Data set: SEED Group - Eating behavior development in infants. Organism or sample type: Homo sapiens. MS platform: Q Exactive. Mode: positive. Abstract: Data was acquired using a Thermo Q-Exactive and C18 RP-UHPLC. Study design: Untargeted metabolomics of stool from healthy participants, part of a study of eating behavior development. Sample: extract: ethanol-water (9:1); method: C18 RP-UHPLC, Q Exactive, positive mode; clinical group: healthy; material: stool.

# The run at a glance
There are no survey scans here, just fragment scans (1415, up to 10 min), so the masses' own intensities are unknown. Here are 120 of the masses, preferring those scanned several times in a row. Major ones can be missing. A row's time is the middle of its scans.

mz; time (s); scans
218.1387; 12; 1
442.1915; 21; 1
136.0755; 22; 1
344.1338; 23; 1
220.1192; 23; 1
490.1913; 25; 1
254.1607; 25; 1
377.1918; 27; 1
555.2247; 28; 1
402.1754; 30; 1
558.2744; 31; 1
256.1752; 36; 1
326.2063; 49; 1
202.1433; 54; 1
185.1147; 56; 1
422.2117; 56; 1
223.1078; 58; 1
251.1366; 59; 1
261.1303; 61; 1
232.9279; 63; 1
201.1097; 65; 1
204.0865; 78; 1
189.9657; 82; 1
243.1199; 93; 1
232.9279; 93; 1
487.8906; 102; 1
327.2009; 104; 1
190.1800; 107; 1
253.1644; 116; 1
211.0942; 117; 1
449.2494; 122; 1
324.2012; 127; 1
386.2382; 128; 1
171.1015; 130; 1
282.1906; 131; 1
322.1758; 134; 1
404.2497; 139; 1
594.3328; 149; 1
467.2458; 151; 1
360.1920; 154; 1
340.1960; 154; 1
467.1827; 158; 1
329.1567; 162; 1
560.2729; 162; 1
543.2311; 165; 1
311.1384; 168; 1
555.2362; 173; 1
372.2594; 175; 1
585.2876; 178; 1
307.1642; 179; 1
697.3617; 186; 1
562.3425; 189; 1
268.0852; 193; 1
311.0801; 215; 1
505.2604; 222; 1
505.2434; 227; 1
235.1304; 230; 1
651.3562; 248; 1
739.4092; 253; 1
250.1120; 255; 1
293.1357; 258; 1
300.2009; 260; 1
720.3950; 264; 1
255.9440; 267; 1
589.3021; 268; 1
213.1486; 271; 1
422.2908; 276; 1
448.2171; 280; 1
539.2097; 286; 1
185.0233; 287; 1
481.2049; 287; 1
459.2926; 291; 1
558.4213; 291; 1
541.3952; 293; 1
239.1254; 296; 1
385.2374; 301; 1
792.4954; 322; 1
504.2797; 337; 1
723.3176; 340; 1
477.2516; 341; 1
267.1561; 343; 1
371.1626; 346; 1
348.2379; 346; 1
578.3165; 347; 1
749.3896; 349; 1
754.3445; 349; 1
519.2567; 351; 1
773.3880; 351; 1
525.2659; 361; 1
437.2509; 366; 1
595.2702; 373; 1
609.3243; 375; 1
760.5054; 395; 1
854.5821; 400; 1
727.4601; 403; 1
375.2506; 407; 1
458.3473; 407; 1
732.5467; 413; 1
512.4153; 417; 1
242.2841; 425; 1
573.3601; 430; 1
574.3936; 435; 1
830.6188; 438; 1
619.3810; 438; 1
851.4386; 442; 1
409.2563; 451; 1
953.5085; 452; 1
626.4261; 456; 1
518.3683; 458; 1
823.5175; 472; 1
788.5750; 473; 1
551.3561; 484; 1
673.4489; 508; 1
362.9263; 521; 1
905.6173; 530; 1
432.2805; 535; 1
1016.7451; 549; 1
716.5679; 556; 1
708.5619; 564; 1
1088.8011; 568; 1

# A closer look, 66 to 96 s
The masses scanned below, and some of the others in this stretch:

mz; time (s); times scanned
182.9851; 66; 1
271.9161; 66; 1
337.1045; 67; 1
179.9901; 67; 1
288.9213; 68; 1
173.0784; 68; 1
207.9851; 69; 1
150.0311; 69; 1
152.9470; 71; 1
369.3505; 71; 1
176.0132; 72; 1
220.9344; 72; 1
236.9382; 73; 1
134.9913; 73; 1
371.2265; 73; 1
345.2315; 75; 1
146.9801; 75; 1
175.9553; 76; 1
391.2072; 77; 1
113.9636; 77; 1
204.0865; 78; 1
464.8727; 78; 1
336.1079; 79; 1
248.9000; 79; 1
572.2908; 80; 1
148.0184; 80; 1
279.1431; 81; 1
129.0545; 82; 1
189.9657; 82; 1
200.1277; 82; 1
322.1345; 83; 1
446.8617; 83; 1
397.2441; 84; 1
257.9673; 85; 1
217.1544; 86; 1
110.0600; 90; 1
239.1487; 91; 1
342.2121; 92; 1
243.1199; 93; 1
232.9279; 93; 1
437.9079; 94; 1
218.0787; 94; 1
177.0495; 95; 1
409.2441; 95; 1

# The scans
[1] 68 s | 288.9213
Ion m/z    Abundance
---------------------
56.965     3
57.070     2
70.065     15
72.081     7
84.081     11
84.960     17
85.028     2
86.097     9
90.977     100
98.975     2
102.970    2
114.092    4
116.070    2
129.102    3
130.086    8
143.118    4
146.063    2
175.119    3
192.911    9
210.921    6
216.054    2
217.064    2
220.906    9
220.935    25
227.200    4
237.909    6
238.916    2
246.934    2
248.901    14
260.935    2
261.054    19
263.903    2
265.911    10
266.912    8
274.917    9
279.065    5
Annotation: Reads as inorganic or metal-containing ion. A better scan would help confirm this.

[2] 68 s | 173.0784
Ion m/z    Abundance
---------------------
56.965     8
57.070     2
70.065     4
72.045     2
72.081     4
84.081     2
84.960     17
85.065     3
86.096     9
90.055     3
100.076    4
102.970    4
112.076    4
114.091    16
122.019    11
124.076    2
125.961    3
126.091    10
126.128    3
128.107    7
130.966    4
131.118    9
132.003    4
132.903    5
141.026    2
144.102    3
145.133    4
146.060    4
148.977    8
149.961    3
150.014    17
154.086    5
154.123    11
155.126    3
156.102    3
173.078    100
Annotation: Small ions: 100.076 C5H10NO+, 70.065 C4H8N+, 57.070 C4H9+. No confident formula. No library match.

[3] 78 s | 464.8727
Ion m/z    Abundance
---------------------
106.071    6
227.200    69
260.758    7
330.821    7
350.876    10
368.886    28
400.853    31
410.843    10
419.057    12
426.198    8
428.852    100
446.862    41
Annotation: Reads as inorganic or metal-containing ion.

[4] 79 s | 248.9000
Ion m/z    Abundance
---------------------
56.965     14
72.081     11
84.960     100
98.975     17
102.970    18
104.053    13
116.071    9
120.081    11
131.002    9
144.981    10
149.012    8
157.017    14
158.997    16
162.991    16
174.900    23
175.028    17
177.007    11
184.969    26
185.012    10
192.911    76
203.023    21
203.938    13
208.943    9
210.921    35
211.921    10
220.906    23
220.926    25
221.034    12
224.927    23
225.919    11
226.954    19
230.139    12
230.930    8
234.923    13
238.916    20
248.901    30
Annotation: Reads as inorganic or metal-containing ion.

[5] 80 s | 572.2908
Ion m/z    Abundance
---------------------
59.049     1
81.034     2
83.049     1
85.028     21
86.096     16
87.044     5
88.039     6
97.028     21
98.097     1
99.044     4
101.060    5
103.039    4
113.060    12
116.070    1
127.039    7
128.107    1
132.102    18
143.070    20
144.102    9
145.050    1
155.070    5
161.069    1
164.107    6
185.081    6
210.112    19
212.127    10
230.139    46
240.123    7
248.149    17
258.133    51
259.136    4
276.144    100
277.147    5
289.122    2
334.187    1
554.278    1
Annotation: Tentative composition C24H46NO14+.
Annotated peaks:
  85.028 C4H5O2+
  86.096 C5H12N+
  87.044 C4H7O2+
  88.039 C3H6NO2+
  97.028 C5H5O2+
  99.044 C5H7O2+
  101.060 C5H9O2+
  103.039 C4H7O3+
  113.060 C6H9O2+
  127.039 C6H7O3+
  132.102 C6H14NO2+
  143.070 C7H11O3+
  144.102 C7H14NO2+
  155.070 C8H11O3+
  164.107 C10H14NO+
  185.081 C9H13O4+
  210.112 C11H16NO3+
  212.127 C11H18NO3+
  230.139 C11H20NO4+
  240.123 C12H18NO4+
  248.149 C11H22NO5+
  258.133 C12H20NO5+
  276.144 C12H22NO6+

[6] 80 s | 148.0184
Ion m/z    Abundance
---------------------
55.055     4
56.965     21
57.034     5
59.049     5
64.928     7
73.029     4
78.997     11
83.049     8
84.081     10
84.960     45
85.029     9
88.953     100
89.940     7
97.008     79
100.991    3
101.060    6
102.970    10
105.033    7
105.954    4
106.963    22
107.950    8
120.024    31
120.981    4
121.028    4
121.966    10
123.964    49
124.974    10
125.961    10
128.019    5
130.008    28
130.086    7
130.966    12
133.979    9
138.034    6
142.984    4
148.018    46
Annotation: Mass differences fit H2O to 130.008, CO to 120.024. Small ions: 85.029 C4H5O2+, 83.049 C5H7O+, 57.034 C3H5O+. No confident formula. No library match.

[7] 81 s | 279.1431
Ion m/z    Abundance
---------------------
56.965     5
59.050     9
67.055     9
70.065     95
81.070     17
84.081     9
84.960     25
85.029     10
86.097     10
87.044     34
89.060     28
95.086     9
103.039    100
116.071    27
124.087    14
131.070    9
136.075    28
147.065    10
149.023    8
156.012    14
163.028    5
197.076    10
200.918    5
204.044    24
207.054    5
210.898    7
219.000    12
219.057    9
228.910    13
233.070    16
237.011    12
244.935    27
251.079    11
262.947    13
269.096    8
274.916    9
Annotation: Small ions: 147.065 C6H11O4+, 136.075 C8H10NO+, 131.070 C6H11O3+, 124.087 C6H10N3+, 116.071 C5H10NO2+, 103.039 C4H7O3+, 95.086 C7H11+, 89.060 C4H9O2+, 87.044 C4H7O2+, 86.097 C5H12N+, 85.029 C4H5O2+, 84.081 C5H10N+, 81.070 C6H9+, 70.065 C4H8N+, 67.055 C5H7+, 59.050 C3H7O+. No confident formula. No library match.

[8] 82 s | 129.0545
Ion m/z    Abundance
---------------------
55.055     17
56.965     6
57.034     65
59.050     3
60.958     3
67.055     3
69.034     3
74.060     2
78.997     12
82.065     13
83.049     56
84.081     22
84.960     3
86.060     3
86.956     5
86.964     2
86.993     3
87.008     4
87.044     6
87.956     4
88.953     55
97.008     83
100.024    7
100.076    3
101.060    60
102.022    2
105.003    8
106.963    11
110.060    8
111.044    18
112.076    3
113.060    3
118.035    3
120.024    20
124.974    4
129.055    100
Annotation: Mass differences fit H2O to 111.044, CO to 101.060, CH2O2 to 83.049, C2H2O3 to 55.055. Small ions: 111.044 C6H7O2+, 101.060 C5H9O2+, 87.044 C4H7O2+, 83.049 C5H7O+, 57.034 C3H5O+, 55.055 C4H7+. No confident formula. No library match.

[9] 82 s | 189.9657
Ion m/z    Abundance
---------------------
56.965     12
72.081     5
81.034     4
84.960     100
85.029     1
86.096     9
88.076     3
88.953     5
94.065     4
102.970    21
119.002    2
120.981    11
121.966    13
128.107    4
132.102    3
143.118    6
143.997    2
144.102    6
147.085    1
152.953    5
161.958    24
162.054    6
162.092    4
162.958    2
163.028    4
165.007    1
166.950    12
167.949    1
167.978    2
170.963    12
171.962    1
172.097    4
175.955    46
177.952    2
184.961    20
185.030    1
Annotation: Reads as inorganic or metal-containing ion.

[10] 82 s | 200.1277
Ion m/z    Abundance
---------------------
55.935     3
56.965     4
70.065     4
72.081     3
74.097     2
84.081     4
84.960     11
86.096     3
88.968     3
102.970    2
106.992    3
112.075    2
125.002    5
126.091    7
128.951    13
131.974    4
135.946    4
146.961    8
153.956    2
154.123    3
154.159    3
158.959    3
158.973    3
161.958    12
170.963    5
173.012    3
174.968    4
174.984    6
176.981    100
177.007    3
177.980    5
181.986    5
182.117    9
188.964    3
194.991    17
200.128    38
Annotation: Composition C10H18NO3+; not identified further. A better scan would help confirm this. Much of the strong signal is not assigned to this ion.

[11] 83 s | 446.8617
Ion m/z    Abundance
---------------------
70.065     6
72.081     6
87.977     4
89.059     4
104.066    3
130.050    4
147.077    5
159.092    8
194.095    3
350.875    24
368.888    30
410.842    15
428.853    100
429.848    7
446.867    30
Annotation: Reads as inorganic or metal-containing ion.

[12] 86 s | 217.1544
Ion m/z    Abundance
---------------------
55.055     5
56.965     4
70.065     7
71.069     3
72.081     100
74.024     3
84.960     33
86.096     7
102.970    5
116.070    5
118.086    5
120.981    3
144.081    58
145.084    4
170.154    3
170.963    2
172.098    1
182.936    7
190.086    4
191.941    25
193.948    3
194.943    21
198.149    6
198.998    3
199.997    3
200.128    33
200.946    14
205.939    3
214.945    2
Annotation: Ion C10H21N2O3+, likely [M+H]+ of C10H20N2O3; structure open.

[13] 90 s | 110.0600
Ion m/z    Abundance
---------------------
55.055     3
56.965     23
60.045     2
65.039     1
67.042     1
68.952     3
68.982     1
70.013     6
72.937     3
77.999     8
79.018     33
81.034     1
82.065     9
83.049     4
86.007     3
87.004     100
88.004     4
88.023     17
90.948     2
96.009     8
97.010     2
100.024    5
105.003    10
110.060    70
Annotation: Composition C6H8NO+; not identified further. Possibly formed in the source. Much of the strong signal is not assigned to this ion.

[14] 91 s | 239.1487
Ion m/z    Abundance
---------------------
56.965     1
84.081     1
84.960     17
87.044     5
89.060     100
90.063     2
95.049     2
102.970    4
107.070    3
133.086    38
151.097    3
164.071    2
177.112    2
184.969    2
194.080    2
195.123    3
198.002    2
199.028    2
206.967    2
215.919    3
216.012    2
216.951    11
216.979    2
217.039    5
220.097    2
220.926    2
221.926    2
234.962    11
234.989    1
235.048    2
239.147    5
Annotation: [M+H]+ of C10H22O6, probably pentaethylene glycol, OCCOCCOCCOCCOCCO. Class: Organooxygen compounds.
Annotated peaks:
  87.044 C4H7O2+
  89.060 C4H9O2+ (*CCOCCO)
  239.147 precursor
Possible structures for C10H22O6 [M+H]+ (probability):
  pentaethylene glycol, OCCOCCOCCOCCOCCO: 87%
  not listed: 13%

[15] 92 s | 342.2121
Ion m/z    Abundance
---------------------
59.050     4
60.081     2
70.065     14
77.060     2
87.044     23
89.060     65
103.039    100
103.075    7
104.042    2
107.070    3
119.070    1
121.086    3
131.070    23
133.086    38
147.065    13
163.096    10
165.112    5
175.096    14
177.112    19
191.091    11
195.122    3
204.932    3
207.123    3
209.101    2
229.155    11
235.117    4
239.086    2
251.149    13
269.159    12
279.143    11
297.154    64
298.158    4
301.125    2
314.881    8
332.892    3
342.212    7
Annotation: Tentatively CCOC(=O)COCCOCCOCCOCCOCCO or a related isomer (C14H28O8, [M+NH4]+).
Annotated peaks:
  87.044 C4H7O2+
  89.060 C4H9O2+
  103.039 C4H7O3+
  103.075 C5H11O2+
  131.070 C6H11O3+
  147.065 C6H11O4+
  163.096 C7H15O4+
  165.112 C7H17O4+
  175.096 C8H15O4+
  177.112 C8H17O4+
  251.149 C11H23O6+
  269.159 C11H25O7+
  279.143 C12H23O7+
  297.154 C12H25O8+
  342.212 precursor
Possible structures for C14H28O8 [M+NH4]+ (probability):
  CCOC(=O)COCCOCCOCCOCCOCCO: 42%
  not listed: 58%

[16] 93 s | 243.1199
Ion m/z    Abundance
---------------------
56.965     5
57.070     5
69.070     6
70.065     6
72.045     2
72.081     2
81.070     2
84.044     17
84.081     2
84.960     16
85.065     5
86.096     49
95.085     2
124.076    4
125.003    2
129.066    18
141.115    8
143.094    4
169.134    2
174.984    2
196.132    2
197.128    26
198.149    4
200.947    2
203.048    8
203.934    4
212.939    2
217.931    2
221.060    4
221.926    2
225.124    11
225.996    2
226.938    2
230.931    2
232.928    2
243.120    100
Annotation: Small ions: 124.076 C7H10NO+, 86.096 C5H12N+, 85.065 C5H9O+, 84.044 C4H6NO+, 69.070 C5H9+, 57.070 C4H9+. No confident formula. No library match.

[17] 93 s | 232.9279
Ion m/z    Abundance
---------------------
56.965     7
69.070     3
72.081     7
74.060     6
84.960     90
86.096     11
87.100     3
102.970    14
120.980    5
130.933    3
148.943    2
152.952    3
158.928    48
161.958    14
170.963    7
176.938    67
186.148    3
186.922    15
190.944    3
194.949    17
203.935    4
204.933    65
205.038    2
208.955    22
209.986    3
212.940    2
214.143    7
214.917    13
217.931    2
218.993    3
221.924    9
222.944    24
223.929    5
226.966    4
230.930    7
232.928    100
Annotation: Reads as inorganic or metal-containing ion.

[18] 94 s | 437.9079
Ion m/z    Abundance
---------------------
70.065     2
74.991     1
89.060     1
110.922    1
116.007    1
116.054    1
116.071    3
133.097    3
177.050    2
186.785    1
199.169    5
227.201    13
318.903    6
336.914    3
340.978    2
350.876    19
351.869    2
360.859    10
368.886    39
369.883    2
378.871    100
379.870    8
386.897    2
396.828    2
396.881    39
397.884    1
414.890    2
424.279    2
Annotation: Reads as inorganic or metal-containing ion.

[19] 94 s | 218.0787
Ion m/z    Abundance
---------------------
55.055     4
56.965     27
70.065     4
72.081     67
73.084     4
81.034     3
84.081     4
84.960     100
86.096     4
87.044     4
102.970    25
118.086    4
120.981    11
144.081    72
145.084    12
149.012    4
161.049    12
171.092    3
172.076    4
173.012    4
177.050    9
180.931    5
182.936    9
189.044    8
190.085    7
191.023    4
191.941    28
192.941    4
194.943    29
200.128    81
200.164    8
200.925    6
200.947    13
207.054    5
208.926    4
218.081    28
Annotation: Tentative composition C10H13NNaO3+. This ion alone may not settle the call.

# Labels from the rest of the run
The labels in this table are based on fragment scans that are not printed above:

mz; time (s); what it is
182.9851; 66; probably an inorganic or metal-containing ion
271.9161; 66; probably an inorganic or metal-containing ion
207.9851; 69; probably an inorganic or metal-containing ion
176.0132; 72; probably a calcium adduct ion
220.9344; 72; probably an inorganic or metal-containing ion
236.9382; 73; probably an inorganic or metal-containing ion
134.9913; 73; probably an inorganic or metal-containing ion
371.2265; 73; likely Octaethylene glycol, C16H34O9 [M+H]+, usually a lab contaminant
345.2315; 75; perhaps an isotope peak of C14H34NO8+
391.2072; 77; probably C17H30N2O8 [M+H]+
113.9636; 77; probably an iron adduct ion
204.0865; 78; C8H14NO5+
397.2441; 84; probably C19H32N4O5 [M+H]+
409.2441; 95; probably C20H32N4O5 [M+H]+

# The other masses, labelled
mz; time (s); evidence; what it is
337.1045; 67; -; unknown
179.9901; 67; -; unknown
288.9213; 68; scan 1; probably an inorganic or metal-containing ion
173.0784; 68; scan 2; unknown
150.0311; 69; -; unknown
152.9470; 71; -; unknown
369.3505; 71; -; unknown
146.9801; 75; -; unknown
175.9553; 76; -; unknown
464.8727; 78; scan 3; probably an inorganic or metal-containing ion
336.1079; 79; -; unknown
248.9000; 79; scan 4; probably an inorganic or metal-containing ion
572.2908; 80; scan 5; tentatively C24H46NO14+
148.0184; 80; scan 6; unknown
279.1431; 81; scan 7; unknown
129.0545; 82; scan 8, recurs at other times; unknown (perhaps background, or a peak's tail)
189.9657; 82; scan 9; probably an inorganic or metal-containing ion
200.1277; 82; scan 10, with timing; probably [M+H-NH3]+ of the molecule that gives 217.1544 (C10H20N2O3)
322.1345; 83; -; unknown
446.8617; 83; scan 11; probably an inorganic or metal-containing ion
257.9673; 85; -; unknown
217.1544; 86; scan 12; probably C10H20N2O3 [M+H]+
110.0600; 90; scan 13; probably C6H8NO+ (the spectrum may be mixed)
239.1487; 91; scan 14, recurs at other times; likely pentaethylene glycol, C10H22O6 [M+H]+, usually a lab contaminant (perhaps background, or a peak's tail)
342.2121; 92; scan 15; tentatively CCOC(=O)COCCOCCOCCOCCOCCO or an isomer, C14H28O8 [M+NH4]+, usually a lab contaminant
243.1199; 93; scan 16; unknown
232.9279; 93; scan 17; probably an inorganic or metal-containing ion
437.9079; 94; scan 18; probably an inorganic or metal-containing ion
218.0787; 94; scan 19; tentatively C10H13NNaO3+
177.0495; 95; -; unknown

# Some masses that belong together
- At 86 s, 2 masses probably come from one molecule, C10H20N2O3: 217.1544 [M+H]+ and 200.1277 [M+H-NH3]+.